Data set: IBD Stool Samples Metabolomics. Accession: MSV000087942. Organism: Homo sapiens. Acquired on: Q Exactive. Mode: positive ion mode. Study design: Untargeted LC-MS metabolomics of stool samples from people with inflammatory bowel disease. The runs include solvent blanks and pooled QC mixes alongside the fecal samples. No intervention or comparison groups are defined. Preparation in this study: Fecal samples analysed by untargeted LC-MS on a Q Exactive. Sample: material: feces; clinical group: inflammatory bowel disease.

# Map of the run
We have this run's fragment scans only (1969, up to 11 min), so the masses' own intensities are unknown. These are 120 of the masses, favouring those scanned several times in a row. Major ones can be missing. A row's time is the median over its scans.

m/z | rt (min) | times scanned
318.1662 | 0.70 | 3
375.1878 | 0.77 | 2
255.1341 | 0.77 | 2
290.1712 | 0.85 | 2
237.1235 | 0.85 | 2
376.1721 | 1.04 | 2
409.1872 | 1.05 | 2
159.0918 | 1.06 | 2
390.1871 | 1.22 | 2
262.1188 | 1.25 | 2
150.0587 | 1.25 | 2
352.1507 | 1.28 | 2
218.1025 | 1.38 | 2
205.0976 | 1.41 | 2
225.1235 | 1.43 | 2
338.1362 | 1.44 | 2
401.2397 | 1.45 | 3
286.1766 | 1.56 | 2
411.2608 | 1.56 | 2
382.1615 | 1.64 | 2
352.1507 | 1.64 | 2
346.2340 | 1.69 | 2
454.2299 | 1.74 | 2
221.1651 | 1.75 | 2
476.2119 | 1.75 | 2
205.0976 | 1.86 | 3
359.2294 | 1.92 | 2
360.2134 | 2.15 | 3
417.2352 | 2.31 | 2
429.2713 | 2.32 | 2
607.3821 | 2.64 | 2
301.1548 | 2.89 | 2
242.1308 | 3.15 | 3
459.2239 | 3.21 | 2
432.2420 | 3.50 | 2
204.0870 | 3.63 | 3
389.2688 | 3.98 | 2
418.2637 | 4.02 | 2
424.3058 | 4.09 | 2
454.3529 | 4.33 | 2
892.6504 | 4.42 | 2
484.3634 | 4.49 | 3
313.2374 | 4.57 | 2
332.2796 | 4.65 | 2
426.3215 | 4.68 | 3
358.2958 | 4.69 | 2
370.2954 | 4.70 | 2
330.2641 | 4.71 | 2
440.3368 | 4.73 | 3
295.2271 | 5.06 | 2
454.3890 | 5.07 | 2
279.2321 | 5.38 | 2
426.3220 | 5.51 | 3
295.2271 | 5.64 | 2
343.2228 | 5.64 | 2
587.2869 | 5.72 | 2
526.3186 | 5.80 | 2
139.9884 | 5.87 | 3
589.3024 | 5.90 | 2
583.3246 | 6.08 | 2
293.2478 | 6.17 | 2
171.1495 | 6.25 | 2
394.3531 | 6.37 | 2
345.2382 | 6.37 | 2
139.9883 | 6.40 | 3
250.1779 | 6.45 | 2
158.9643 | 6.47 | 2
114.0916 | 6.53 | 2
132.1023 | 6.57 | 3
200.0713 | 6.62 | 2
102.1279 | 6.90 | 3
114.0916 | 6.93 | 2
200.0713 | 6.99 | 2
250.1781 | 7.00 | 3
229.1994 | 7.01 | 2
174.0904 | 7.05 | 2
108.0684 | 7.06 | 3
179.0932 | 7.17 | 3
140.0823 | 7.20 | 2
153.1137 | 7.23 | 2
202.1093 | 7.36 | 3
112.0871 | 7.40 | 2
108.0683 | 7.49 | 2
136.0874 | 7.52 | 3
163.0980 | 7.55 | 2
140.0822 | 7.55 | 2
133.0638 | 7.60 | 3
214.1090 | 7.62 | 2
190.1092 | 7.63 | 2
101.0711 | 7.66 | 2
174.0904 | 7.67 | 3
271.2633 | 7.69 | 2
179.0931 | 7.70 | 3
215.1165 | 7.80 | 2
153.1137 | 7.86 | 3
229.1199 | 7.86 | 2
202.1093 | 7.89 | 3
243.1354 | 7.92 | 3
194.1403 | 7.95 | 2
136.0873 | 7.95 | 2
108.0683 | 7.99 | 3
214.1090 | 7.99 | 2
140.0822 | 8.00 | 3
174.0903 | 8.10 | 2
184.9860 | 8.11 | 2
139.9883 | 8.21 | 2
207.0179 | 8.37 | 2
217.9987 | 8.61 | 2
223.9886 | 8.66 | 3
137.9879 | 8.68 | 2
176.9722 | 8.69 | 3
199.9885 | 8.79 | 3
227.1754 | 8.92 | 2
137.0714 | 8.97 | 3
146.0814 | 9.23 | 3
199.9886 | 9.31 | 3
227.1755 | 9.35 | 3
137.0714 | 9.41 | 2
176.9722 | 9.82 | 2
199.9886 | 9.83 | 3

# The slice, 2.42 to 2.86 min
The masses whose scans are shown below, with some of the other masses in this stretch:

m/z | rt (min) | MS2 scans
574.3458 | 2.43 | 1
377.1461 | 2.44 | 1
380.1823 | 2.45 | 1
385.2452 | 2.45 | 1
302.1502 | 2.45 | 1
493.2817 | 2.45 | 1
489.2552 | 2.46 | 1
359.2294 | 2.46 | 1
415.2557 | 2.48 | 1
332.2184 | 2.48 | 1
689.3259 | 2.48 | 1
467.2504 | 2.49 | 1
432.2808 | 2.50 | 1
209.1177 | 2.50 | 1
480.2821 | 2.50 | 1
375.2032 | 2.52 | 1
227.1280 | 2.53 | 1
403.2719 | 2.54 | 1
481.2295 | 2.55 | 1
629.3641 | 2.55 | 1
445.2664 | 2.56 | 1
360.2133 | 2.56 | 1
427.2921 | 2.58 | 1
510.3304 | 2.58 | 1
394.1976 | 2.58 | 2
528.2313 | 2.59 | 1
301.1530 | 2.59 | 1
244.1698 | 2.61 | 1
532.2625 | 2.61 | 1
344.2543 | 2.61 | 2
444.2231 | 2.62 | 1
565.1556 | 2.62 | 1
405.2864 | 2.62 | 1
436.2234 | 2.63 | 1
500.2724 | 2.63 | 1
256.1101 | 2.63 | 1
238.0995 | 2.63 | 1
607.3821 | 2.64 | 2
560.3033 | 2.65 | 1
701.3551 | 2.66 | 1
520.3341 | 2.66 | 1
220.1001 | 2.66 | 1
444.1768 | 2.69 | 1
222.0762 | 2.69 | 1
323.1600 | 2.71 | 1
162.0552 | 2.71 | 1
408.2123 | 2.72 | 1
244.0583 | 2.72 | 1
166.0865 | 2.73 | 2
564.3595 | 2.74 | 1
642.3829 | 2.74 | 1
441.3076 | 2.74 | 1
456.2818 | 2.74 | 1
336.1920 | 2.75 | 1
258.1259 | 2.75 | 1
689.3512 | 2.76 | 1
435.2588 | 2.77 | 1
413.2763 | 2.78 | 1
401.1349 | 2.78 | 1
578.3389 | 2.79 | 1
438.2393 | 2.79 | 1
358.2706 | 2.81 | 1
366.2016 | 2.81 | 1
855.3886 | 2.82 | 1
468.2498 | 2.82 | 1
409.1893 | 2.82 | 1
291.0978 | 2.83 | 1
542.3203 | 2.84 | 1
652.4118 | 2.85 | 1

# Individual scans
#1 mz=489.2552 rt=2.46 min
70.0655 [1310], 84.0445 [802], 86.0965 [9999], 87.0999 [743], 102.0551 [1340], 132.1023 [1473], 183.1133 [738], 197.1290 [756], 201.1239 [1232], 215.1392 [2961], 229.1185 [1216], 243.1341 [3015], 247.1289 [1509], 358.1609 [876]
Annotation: Likely formula C21H36N4O9 ([M+H]+, ion C21H37N4O9+). Likely class: Polypeptides.
Fragment ions:
- 70.0655: C4H8N+
- 84.0445: C4H6NO+
- 86.0965: C5H12N+
- 102.0551: C4H8NO2+
- 132.1023: C6H14NO2+
- 183.1133: C9H15N2O2+
- 197.1290: C10H17N2O2+
- 201.1239: C9H17N2O3+
- 215.1392: C10H19N2O3+
- 229.1185: C10H17N2O4+
- 243.1341: C11H19N2O4+
- 247.1289: C10H19N2O5+
- 358.1609: C15H24N3O7+

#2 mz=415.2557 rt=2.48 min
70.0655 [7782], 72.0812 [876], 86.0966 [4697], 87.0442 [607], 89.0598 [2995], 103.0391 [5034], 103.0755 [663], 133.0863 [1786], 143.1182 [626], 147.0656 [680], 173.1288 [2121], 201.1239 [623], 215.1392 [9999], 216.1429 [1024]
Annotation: Likely formula C19H34N4O6 ([M+H]+, ion C19H35N4O6+).
Fragment ions:
- 70.0655: C4H8N+
- 72.0812: C4H10N+
- 86.0966: C5H12N+
- 87.0442: C4H7O2+
- 89.0598: C4H9O2+
- 103.0391: C4H7O3+
- 103.0755: C5H11O2+
- 133.0863: C6H13O3+
- 143.1182: C7H15N2O+
- 147.0656: C6H11O4+
- 173.1288: C8H17N2O2+
- 201.1239: C9H17N2O3+
- 215.1392: C10H19N2O3+

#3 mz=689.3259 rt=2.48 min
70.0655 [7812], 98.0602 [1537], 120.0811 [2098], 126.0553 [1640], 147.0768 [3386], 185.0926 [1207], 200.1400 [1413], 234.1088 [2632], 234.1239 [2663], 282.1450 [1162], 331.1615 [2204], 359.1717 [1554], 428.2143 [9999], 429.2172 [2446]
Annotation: Likely formula C31H44N8O10 ([M+H]+, ion C31H45N8O10+).
Fragment ions:
- 70.0655: C4H8N+
- 98.0602: C5H8NO+
- 120.0811: C8H10N+
- 126.0553: C6H8NO2+
- 147.0768: C5H11N2O3+
- 185.0926: C8H13N2O3+
- 200.1400: C9H18N3O2+
- 234.1088: C8H16N3O5+
- 234.1239: C12H16N3O2+
- 282.1450: C13H20N3O4+
- 428.2143: C18H30N5O7+

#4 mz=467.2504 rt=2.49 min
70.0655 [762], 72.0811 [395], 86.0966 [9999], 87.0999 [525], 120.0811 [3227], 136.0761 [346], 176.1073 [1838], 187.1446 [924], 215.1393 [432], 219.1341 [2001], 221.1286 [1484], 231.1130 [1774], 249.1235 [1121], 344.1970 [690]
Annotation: Likely formula C22H34N4O7 ([M+H]+, ion C22H35N4O7+). Likely class: Polypeptides.
Candidates for C22H34N4O7 [M+H]+, with the chance of each:
- CCC(C)C(NC(=O)C(NC(=O)C(N)Cc1ccccc1)C(C)O)C(=O)NC(CO)C(=O)O (in silico) 0.15
- other 0.85
Fragment ions:
- 70.0655: C4H8N+
- 86.0966: C5H12N+
- 120.0811: C8H10N+
- 176.1073: C11H14NO+
- 187.1446: C9H19N2O2+
- 215.1393: C10H19N2O3+
- 219.1341: C9H19N2O4+
- 221.1286: C12H17N2O2+
- 231.1130: C13H15N2O2+
- 249.1235: C13H17N2O3+
- 344.1970: C19H26N3O3+

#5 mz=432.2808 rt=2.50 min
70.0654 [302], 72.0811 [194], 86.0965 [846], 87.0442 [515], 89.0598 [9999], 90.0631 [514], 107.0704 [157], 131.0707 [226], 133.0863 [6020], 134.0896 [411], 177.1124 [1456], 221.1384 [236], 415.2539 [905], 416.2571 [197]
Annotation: Elutes with scan 2, and together they fit one molecule, C19H34N4O6, as [M+H]+ there and [M+NH4]+ here. From this scan alone: [M+NH4]+ of C18H38O10, probably Nonaethylene glycol, OCCOCCOCCOCCOCCOCCOCCOCCOCCO. Likely class: Organooxygen compounds.
Candidates for C18H38O10 [M+NH4]+, with the chance of each:
- Nonaethylene glycol, OCCOCCOCCOCCOCCOCCOCCOCCOCCO 0.87
- other 0.13
Fragment ions:
- 87.0442: C4H7O2+
- 89.0598: C4H9O2+ from *CCOCCO
- 133.0863: C6H13O3+ from *CCOCCOCCO
- 177.1124: C8H17O4+ from *CCOCCOCCOCCO
- 415.2539: C18H39O10+ (NH3 lost)

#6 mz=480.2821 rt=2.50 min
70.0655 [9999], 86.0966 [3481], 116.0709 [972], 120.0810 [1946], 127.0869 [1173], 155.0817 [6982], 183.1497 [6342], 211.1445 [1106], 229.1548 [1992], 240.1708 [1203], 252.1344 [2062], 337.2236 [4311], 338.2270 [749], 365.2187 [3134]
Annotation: Likely formula C23H37N5O6 ([M+H]+, ion C23H38N5O6+). Likely class: Polypeptides.
Candidates for C23H37N5O6 [M+H]+, with the chance of each:
- CCC(C)C(NC(=O)C1CCCN1C(=O)CNC(=O)C1CCCN1)C(=O)N1CCCC1C(=O)O 0.45
- CC(C)CC(NC(=O)C1CCCN1C(=O)CNC(=O)C1CCCN1)C(=O)N1CCCC1C(=O)O (in silico) 0.05
- other 0.50
Fragment ions:
- 70.0655: C4H8N+
- 86.0966: C5H12N+
- 116.0709: C5H10NO2+
- 120.0810: C8H10N+
- 127.0869: C6H11N2O+
- 155.0817: C7H11N2O2+
- 183.1497: C10H19N2O+
- 211.1445: C11H19N2O2+
- 229.1548: C11H21N2O3+
- 240.1708: C12H22N3O2+
- 252.1344: C12H18N3O3+
- 337.2236: C17H29N4O3+
- 365.2187: C18H29N4O4+

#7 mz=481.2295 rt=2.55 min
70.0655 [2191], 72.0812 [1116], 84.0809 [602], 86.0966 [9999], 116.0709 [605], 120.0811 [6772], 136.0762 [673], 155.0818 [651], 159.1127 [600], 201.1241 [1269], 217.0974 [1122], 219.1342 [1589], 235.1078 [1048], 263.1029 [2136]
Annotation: Likely formula C22H32N4O8 ([M+H]+, ion C22H33N4O8+). Likely class: Polypeptides.
Candidates for C22H32N4O8 [M+H]+, with the chance of each:
- CC(C)CC(NC(=O)C(CC(=O)O)NC(=O)C(N)Cc1ccccc1)C(=O)NC(CO)C(=O)O (in silico) 0.10
- other 0.90
Fragment ions:
- 70.0655: C4H8N+
- 72.0812: C4H10N+
- 84.0809: C5H10N+
- 86.0966: C5H12N+
- 116.0709: C5H10NO2+
- 120.0811: C8H10N+
- 136.0762: C8H10NO+
- 155.0818: C7H11N2O2+
- 159.1127: C7H15N2O2+
- 201.1241: C9H17N2O3+
- 217.0974: C12H13N2O2+
- 219.1342: C9H19N2O4+
- 235.1078: C12H15N2O3+
- 263.1029: C13H15N2O4+

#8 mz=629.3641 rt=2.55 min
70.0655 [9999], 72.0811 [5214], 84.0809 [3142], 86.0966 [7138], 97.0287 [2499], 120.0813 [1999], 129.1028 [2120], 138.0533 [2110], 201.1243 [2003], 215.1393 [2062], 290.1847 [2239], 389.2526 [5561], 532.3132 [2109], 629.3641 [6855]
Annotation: Likely formula C30H50N6O7 ([M+Na]+, ion C30H50N6NaO7+).
Fragment ions:
- 70.0655: C4H8N+
- 72.0811: C4H10N+
- 84.0809: C5H10N+
- 86.0966: C5H12N+
- 97.0287: C5H5O2+
- 120.0813: C8H10N+
- 129.1028: C6H13N2O+
- 138.0533: C5H9NNaO2+
- 201.1243: C9H17N2O3+
- 215.1393: C10H19N2O3+
- 290.1847: C14H25N3NaO2+
- 629.3641: C30H50N6NaO7+ precursor

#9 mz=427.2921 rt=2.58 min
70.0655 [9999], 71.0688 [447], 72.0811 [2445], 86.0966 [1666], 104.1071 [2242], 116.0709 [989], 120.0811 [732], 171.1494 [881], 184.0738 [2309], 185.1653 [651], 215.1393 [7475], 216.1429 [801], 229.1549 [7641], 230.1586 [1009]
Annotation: Likely formula C21H38N4O5 ([M+H]+, ion C21H39N4O5+). Likely class: Polypeptides.
Fragment ions:
- 70.0655: C4H8N+
- 72.0811: C4H10N+
- 86.0966: C5H12N+
- 104.1071: C5H14NO+
- 116.0709: C5H10NO2+
- 120.0811: C8H10N+
- 171.1494: C9H19N2O+
- 185.1653: C10H21N2O+
- 215.1393: C10H19N2O3+
- 229.1549: C11H21N2O3+

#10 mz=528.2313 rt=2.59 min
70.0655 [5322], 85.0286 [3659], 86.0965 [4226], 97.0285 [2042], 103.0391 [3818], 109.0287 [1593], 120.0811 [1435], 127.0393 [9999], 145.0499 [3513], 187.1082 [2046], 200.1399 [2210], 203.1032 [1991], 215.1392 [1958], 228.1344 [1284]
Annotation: Fragments with one fitting formula: 145.0499 C6H9O4+, 127.0393 C6H7O3+, 120.0811 C8H10N+, 109.0287 C6H5O2+, 103.0391 C4H7O3+, 97.0285 C5H5O2+, 86.0965 C5H12N+, 85.0286 C4H5O2+, 70.0655 C4H8N+. Formula: undetermined. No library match.

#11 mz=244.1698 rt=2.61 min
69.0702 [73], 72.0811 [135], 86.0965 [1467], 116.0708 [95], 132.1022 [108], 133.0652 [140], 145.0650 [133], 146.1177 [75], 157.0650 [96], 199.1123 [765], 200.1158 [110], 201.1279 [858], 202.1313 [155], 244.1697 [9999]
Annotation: Likely formula C16H21NO ([M+H]+, ion C16H22NO+). A better scan would help confirm this.
Candidates for C16H21NO [M+H]+, with the chance of each:
- 3-Hydroxymorphinan, Oc1ccc2c(c1)C13CCCCC1C(C2)NCC3 0.13
- O=C1CC=CC2=C1CC1NCCC23CCCCC13 0.07
- Oc1ccc2c(c1)C13CCCCC1(CCN3)CC2 0.04
- Oc1ccc2c(c1)C13CCCCC1C(CCN3)C2 0.03
- other 0.73
Fragment ions:
- 69.0702: C5H9+
- 72.0811: C4H10N+
- 86.0965: C5H12N+
- 133.0652: C9H9O+
- 145.0650: C10H9O+ (C6H13N lost)
- 157.0650: C11H9O+ (C5H13N lost)
- 199.1123: C14H15O+ (C2H7N lost)
- 201.1279: C14H17O+ (C2H5N lost)
- 244.1697: C16H22NO+ precursor

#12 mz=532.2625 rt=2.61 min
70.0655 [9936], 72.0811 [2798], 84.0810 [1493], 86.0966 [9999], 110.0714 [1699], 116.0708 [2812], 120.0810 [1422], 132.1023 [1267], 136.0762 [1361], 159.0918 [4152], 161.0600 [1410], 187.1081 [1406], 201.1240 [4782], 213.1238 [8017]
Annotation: Fragments with one fitting formula: 159.0918 C10H11N2+, 136.0762 C8H10NO+, 132.1023 C6H14NO2+, 120.0810 C8H10N+, 116.0708 C5H10NO2+, 110.0714 C5H8N3+, 86.0966 C5H12N+, 84.0810 C5H10N+, 72.0811 C4H10N+, 70.0655 C4H8N+. Ranked ion formulas (unconfirmed): C22H38N5O10+ 0.10. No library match.

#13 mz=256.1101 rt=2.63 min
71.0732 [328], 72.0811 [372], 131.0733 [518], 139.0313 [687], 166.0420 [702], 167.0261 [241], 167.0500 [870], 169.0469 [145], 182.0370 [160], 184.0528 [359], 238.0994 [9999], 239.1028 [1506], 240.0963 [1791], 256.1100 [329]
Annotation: [M+H]+ of Radafaxine (C13H18ClNO2); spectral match. CC1NC(C)(C)COC1(O)c1cccc(Cl)c1 The isomer hydroxybupropion (CC(NC(C)(C)CO)C(=O)c1cccc(Cl)c1) fits about as well. Class: Organoheterocyclic compounds / Oxazinanes.
Fragment ions:
- 72.0811: C4H10N+
- 139.0313: C8H8Cl+
- 166.0420: C9H9ClN+ (C4H10O2 lost)
- 167.0261: C9H8ClO+ (C4H11NO lost)
- 182.0370: C9H9ClNO+ (C4H10O lost)
- 184.0528: C9H11ClNO+ (C4H8O lost)
- 238.0994: C13H17ClNO+ (H2O lost)
- 256.1100: C13H19ClNO2+ precursor

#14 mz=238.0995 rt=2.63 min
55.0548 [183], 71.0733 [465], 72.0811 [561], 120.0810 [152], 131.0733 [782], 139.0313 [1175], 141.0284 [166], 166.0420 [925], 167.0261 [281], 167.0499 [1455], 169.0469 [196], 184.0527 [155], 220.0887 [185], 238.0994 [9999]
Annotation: Comes out with scan 13, and together they fit one molecule, C13H18ClNO2, as [M+H]+ there and [M+H-H2O]+ here. That would make the ion C13H17ClNO+.
Fragment ions:
- 55.0548: C4H7+
- 72.0811: C4H10N+
- 120.0810: C8H10N+
- 131.0733: C9H9N+•
- 139.0313: C8H8Cl+ (C5H9NO lost)
- 166.0420: C9H9ClN+ (C4H8O lost)
- 167.0261: C9H8ClO+ (C4H9N lost)
- 167.0499: C9H10ClN+•
- 184.0527: C9H11ClNO+ (C4H6 lost)
- 220.0887: C13H15ClN+ (H2O lost)
- 238.0994: C13H17ClNO+ precursor

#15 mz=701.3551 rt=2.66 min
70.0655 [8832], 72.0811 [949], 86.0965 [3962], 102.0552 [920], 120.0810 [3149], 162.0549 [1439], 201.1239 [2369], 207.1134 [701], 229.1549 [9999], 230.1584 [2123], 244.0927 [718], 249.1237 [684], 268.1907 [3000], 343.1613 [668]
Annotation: Ion formula probably C30H50N7O12+. What was isolated is the M+1 isotope of that ion.

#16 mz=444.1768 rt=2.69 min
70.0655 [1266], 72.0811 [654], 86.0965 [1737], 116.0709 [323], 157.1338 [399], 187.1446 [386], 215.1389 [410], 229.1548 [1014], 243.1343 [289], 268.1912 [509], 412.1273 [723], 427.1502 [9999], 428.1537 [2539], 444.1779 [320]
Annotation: The ion is best explained as C22H26N3O7+.
Fragment ions:
- 70.0655: C4H8N+
- 72.0811: C4H10N+
- 86.0965: C5H12N+
- 215.1389: C10H19N2O3+
- 427.1502: C22H23N2O7+ (NH3 lost)
- 444.1779: C22H26N3O7+ precursor

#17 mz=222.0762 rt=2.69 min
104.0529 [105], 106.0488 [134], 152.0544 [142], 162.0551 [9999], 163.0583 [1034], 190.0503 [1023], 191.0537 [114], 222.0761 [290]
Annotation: Likely formula C11H11NO4 ([M+H]+, ion C11H12NO4+).
Candidates for C11H11NO4 [M+H]+, with the chance of each:
- Methyl 5-hydroxyoxindole-3-acetate, COC(=O)CC1C(=O)Nc2ccc(O)cc21 0.12
- other 0.88
Fragment ions:
- 162.0551: C9H8NO2+ (C2H4O2 lost)
- 190.0503: C10H8NO3+ (CH4O lost)
- 222.0761: C11H12NO4+ precursor

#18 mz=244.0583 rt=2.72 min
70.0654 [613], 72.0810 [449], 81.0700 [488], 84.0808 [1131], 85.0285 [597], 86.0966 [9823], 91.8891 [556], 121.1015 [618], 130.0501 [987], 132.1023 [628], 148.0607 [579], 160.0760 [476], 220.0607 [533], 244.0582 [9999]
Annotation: Elutes with scan 17, and the two masses fit one molecule, C11H11NO4, as [M+H]+ there and [M+Na]+ here. The ion is then C11H11NNaO4+.

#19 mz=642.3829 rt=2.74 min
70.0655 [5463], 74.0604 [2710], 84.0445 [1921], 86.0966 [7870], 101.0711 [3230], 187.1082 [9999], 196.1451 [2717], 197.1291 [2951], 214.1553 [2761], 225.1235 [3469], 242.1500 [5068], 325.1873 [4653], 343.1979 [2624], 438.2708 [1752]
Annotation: Likely formula C29H51N7O9 ([M+H]+, ion C29H52N7O9+). Likely class: Carboxylic acids and derivatives.
Fragment ions:
- 70.0655: C4H8N+
- 74.0604: C3H8NO+
- 84.0445: C4H6NO+
- 86.0966: C5H12N+
- 101.0711: C4H9N2O+
- 187.1082: C8H15N2O3+
- 196.1451: C10H18N3O+
- 197.1291: C10H17N2O2+
- 214.1553: C10H20N3O2+
- 225.1235: C11H17N2O3+
- 242.1500: C11H20N3O3+

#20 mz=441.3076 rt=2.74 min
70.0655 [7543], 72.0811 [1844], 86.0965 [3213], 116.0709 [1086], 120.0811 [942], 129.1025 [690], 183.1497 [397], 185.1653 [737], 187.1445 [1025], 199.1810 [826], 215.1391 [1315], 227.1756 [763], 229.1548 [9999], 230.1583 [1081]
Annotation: Likely formula C22H40N4O5 ([M+H]+, ion C22H41N4O5+). Likely class: Polypeptides.
Fragment ions:
- 70.0655: C4H8N+
- 72.0811: C4H10N+
- 86.0965: C5H12N+
- 116.0709: C5H10NO2+
- 120.0811: C8H10N+
- 129.1025: C6H13N2O+
- 185.1653: C10H21N2O+
- 187.1445: C9H19N2O2+
- 199.1810: C11H23N2O+
- 215.1391: C10H19N2O3+
- 227.1756: C12H23N2O2+
- 229.1548: C11H21N2O3+

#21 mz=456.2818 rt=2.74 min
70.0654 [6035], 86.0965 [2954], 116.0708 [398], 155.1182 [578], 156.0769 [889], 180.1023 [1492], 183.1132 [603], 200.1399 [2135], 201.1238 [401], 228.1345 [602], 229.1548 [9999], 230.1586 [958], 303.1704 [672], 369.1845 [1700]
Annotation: Likely formula C21H37N5O6 ([M+H]+, ion C21H38N5O6+). Likely class: Polypeptides.
Fragment ions:
- 70.0654: C4H8N+
- 86.0965: C5H12N+
- 155.1182: C8H15N2O+
- 156.0769: C6H10N3O2+
- 180.1023: C10H14NO2+
- 183.1132: C9H15N2O2+
- 200.1399: C9H18N3O2+
- 201.1238: C9H17N2O3+
- 228.1345: C10H18N3O3+
- 229.1548: C11H21N2O3+

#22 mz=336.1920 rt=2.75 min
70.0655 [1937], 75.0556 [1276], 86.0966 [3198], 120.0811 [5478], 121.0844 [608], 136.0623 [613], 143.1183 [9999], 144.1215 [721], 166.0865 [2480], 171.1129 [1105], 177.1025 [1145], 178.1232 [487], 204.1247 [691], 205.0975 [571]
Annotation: Likely formula C17H25N3O4 ([M+H]+, ion C17H26N3O4+).
Candidates for C17H25N3O4 [M+H]+, with the chance of each:
- Gly-Ile-Phe, CCC(C)C(NC(=O)CN)C(=O)NC(Cc1ccccc1)C(=O)O 0.49
- Gly-Leu-Phe, CC(C)CC(NC(=O)CN)C(=O)NC(Cc1ccccc1)C(=O)O 0.25
- other 0.26
Fragment ions:
- 70.0655: C4H8N+
- 75.0556: C2H7N2O+
- 86.0966: C5H12N+
- 120.0811: C8H10N+
- 143.1183: C7H15N2O+
- 166.0865: C9H12NO2+
- 171.1129: C8H15N2O2+
- 177.1025: C10H13N2O+
- 178.1232: C11H16NO+
- 205.0975: C11H13N2O2+

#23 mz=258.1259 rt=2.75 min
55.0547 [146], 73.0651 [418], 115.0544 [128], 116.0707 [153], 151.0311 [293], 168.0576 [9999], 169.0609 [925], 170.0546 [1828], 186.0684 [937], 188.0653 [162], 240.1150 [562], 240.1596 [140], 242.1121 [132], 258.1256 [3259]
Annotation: Likely formula C13H20ClNO2 ([M+H]+, ion C13H21ClNO2+). Likely class: Benzene and substituted derivatives.
Candidates for C13H20ClNO2 [M+H]+, with the chance of each:
- CC(NC(C)(C)CO)C(O)c1ccc(Cl)cc1 0.25
- CC(NC(C)(C)CO)C(O)c1cccc(Cl)c1 0.14
- other 0.61
Fragment ions:
- 73.0651: C4H9O+
- 168.0576: C9H11ClN+ (C4H10O2 lost)
- 186.0684: C9H13ClNO+ (C4H8O lost)
- 240.1150: C13H19ClNO+ (H2O lost)
- 258.1256: C13H21ClNO2+ precursor

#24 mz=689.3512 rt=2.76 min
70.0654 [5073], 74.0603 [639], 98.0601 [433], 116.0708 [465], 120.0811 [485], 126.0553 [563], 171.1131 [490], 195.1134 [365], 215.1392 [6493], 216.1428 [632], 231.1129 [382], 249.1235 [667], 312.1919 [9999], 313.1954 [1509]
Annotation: Likely formula C33H48N6O10 ([M+H]+, ion C33H49N6O10+). Likely class: Polypeptides.
Candidates for C33H48N6O10 [M+H]+, with the chance of each:
- CC(C)C(NC(=O)C1CCCN1C(=O)C1CCCN1C(=O)C(NC(=O)C(Cc1ccccc1)NC(=O)C(N)CCC(=O)O)C(C)O)C(=O)O (in silico) 0.21
- other 0.79
Fragment ions:
- 70.0654: C4H8N+
- 74.0603: C3H8NO+
- 98.0601: C5H8NO+
- 116.0708: C5H10NO2+
- 120.0811: C8H10N+
- 126.0553: C6H8NO2+
- 171.1131: C8H15N2O2+
- 215.1392: C10H19N2O3+
- 249.1235: C13H17N2O3+
- 312.1919: C15H26N3O4+

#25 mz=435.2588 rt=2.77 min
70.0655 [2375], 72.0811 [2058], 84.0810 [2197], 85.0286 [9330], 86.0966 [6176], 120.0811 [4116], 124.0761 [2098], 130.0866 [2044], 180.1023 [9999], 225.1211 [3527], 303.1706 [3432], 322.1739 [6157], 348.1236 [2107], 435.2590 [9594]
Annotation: Likely formula C20H36N4O5 ([M+Na]+, ion C20H36N4NaO5+). Likely class: Polypeptides. This ion alone may not settle the call.
Fragment ions:
- 70.0655: C4H8N+
- 72.0811: C4H10N+
- 84.0810: C5H10N+
- 85.0286: C4H5O2+
- 86.0966: C5H12N+
- 120.0811: C8H10N+
- 124.0761: C7H10NO+
- 130.0866: C6H12NO2+
- 180.1023: C10H14NO2+
- 225.1211: C9H18N2NaO3+
- 303.1706: C17H23N2O3+
- 322.1739: C14H25N3NaO4+
- 435.2590: C20H36N4NaO5+ precursor

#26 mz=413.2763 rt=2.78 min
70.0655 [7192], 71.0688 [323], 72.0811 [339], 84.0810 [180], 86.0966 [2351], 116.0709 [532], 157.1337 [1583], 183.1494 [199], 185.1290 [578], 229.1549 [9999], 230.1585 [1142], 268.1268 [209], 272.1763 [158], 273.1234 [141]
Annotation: Elutes with scan 25, and the two masses fit one molecule, C20H36N4O5, as [M+Na]+ there and [M+H]+ here. The ion is then C20H37N4O5+.
Fragment ions:
- 70.0655: C4H8N+
- 86.0966: C5H12N+
- 116.0709: C5H10NO2+
- 157.1337: C8H17N2O+
- 185.1290: C9H17N2O2+
- 229.1549: C11H21N2O3+

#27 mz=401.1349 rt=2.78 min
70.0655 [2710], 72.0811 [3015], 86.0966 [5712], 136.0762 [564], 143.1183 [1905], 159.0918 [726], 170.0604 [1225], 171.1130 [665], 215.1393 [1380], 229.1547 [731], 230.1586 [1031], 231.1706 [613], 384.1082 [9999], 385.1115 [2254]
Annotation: Ion formula probably C20H21N2O7+.
Fragment ions:
- 70.0655: C4H8N+
- 72.0811: C4H10N+
- 86.0966: C5H12N+
- 136.0762: C8H10NO+
- 159.0918: C10H11N2+
- 170.0604: C11H8NO+
- 171.1130: C8H15N2O2+
- 384.1082: C20H18NO7+ (NH3 lost)

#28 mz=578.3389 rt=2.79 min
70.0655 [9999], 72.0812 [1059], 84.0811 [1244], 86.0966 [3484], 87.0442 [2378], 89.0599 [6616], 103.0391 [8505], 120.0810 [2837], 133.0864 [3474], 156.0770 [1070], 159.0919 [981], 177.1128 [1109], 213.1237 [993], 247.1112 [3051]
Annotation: Fragments with one fitting formula: 159.0919 C10H11N2+, 156.0770 C6H10N3O2+, 133.0864 C6H13O3+, 120.0810 C8H10N+, 103.0391 C4H7O3+, 89.0599 C4H9O2+, 87.0442 C4H7O2+, 86.0966 C5H12N+, 84.0811 C5H10N+, 72.0812 C4H10N+, 70.0655 C4H8N+. Formula: undetermined. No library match.

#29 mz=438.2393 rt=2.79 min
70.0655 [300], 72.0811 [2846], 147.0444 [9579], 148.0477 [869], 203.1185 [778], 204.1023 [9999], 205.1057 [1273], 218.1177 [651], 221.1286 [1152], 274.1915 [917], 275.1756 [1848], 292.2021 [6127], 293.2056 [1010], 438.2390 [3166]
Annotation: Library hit: Dicoumaroyl Spermidine; C25H31N3O4; [M+H]+; O=C(C=Cc1ccc(O)cc1)NCCCCNCCCNC(=O)C=Cc1ccc(O)cc1. Belongs to Benzene and substituted derivatives.
Fragment ions:
- 72.0811: C4H10N+
- 147.0444: C9H7O2+ coumaroyl acylium
- 203.1185: C12H15N2O+
- 204.1023: C12H14NO2+ from *CCCNC(=O)C=Cc1ccc(O)cc1
- 221.1286: C12H17N2O2+ from *NCCCNC(=O)C=Cc1ccc(O)cc1
- 274.1915: C16H24N3O+
- 275.1756: C16H23N2O2+
- 292.2021: C16H26N3O2+
- 438.2390: C25H32N3O4+ precursor

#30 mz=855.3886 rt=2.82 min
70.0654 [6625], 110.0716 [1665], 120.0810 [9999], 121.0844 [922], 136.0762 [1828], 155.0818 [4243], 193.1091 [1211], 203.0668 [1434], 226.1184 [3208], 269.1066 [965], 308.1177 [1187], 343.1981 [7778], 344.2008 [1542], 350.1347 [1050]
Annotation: Fragments with one fitting formula: 155.0818 C7H11N2O2+, 136.0762 C8H10NO+, 120.0810 C8H10N+, 110.0716 C5H8N3+, 70.0654 C4H8N+. Formula: undetermined. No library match.

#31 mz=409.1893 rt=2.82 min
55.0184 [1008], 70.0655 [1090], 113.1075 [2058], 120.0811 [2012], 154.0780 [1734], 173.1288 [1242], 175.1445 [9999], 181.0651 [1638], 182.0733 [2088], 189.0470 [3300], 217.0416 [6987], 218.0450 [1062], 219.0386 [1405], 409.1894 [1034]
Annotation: Fragments with one fitting formula: 173.1288 C8H17N2O2+, 120.0811 C8H10N+, 113.1075 C6H13N2+, 70.0655 C4H8N+, 55.0184 C3H3O+. Ranked ion formulas (unconfirmed): C21H30ClN2O4+ 0.20. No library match.

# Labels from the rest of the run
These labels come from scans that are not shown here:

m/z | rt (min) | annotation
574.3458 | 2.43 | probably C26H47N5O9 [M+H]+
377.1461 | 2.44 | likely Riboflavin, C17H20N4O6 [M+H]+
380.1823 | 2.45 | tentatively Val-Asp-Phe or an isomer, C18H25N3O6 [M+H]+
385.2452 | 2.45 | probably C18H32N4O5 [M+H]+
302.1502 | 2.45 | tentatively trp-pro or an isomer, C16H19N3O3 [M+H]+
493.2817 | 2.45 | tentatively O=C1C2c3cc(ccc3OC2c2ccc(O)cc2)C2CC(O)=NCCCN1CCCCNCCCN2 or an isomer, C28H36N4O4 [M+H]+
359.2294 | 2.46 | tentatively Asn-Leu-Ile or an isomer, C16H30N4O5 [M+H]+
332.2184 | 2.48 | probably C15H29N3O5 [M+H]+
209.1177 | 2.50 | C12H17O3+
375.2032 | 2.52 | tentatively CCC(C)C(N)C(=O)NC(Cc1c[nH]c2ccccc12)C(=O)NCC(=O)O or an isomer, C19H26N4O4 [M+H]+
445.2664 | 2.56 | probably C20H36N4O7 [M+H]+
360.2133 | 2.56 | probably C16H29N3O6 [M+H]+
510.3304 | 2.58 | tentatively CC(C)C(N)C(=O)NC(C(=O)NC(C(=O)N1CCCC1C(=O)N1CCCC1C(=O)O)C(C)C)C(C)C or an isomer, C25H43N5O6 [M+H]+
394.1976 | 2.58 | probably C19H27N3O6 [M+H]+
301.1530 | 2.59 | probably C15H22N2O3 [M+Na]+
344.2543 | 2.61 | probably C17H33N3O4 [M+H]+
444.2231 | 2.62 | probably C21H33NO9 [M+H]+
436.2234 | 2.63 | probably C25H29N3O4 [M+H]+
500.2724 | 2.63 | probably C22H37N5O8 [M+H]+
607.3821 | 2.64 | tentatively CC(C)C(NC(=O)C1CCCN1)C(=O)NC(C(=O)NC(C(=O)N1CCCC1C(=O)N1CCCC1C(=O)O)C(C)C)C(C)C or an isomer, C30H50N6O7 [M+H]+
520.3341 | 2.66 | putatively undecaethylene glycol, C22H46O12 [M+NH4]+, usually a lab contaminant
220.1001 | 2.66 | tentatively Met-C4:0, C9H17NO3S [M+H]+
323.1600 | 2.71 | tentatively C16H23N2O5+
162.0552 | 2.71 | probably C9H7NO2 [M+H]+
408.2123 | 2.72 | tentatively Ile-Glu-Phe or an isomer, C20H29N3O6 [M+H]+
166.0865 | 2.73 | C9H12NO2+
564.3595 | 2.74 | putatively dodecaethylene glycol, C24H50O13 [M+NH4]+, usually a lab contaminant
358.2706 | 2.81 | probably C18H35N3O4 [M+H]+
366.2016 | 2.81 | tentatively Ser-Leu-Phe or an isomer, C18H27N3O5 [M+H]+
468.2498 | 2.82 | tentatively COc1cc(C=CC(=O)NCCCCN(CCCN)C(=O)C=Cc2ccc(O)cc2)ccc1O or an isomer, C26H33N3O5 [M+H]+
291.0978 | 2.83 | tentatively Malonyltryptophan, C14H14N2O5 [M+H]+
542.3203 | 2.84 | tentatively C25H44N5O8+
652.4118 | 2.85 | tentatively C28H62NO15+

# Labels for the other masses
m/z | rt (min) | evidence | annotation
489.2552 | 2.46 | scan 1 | probably C21H36N4O9 [M+H]+
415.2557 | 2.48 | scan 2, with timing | probably C19H34N4O6 [M+H]+, though it may just be [M+H]+ of the molecule that gives 432.2808 (likely Nonaethylene glycol), usually a lab contaminant
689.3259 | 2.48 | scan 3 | probably C31H44N8O10 [M+H]+
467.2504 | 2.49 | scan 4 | probably C22H34N4O7 [M+H]+
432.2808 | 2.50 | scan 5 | likely Nonaethylene glycol, C18H38O10 [M+NH4]+, usually a lab contaminant
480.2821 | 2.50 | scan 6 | probably C23H37N5O6 [M+H]+
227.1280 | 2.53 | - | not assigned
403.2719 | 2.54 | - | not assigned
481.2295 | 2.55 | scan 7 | probably C22H32N4O8 [M+H]+
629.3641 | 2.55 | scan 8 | probably C30H50N6O7 [M+Na]+
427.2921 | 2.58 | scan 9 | probably C21H38N4O5 [M+H]+
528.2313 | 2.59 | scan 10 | not assigned
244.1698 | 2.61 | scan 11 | probably C16H21NO [M+H]+
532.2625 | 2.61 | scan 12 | not assigned
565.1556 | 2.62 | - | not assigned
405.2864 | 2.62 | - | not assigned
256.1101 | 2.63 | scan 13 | putatively Radafaxine or an isomer, C13H18ClNO2 [M+H]+
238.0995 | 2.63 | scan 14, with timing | probably [M+H-H2O]+ of the molecule that gives 256.1101 (putatively Radafaxine or an isomer)
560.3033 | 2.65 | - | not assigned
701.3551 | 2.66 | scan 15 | perhaps an isotope peak of C30H50N7O12+
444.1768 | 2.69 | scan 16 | C22H26N3O7+
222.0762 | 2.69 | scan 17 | probably C11H11NO4 [M+H]+
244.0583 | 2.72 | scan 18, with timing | probably [M+Na]+ of the molecule that gives 222.0762 (C11H11NO4)
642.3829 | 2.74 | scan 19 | probably C29H51N7O9 [M+H]+
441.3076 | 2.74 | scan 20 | probably C22H40N4O5 [M+H]+
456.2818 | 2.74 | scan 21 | probably C21H37N5O6 [M+H]+
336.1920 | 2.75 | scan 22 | probably C17H25N3O4 [M+H]+
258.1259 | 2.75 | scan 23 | probably C13H20ClNO2 [M+H]+
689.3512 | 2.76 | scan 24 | probably C33H48N6O10 [M+H]+
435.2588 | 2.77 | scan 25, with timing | probably [M+Na]+ of the molecule that gives 413.2763 (C20H36N4O5)
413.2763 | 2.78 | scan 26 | probably C20H36N4O5 [M+H]+
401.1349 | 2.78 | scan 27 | tentatively C20H21N2O7+
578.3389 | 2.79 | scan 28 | not assigned
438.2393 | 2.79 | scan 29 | putatively Dicoumaroyl Spermidine, C25H31N3O4 [M+H]+
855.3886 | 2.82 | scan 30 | not assigned
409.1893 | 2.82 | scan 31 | not assigned

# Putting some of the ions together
- At 2.63 min, 2 masses probably come from one molecule, putatively Radafaxine or an isomer (C13H18ClNO2): 256.1101 [M+H]+ and 238.0995 [M+H-H2O]+.
- At 2.69 min, 2 masses probably come from one molecule, C11H11NO4: 222.0762 [M+H]+ and 244.0583 [M+Na]+.
- At 2.78 min, 2 masses probably come from one molecule, C20H36N4O5: 413.2763 [M+H]+ and 435.2588 [M+Na]+.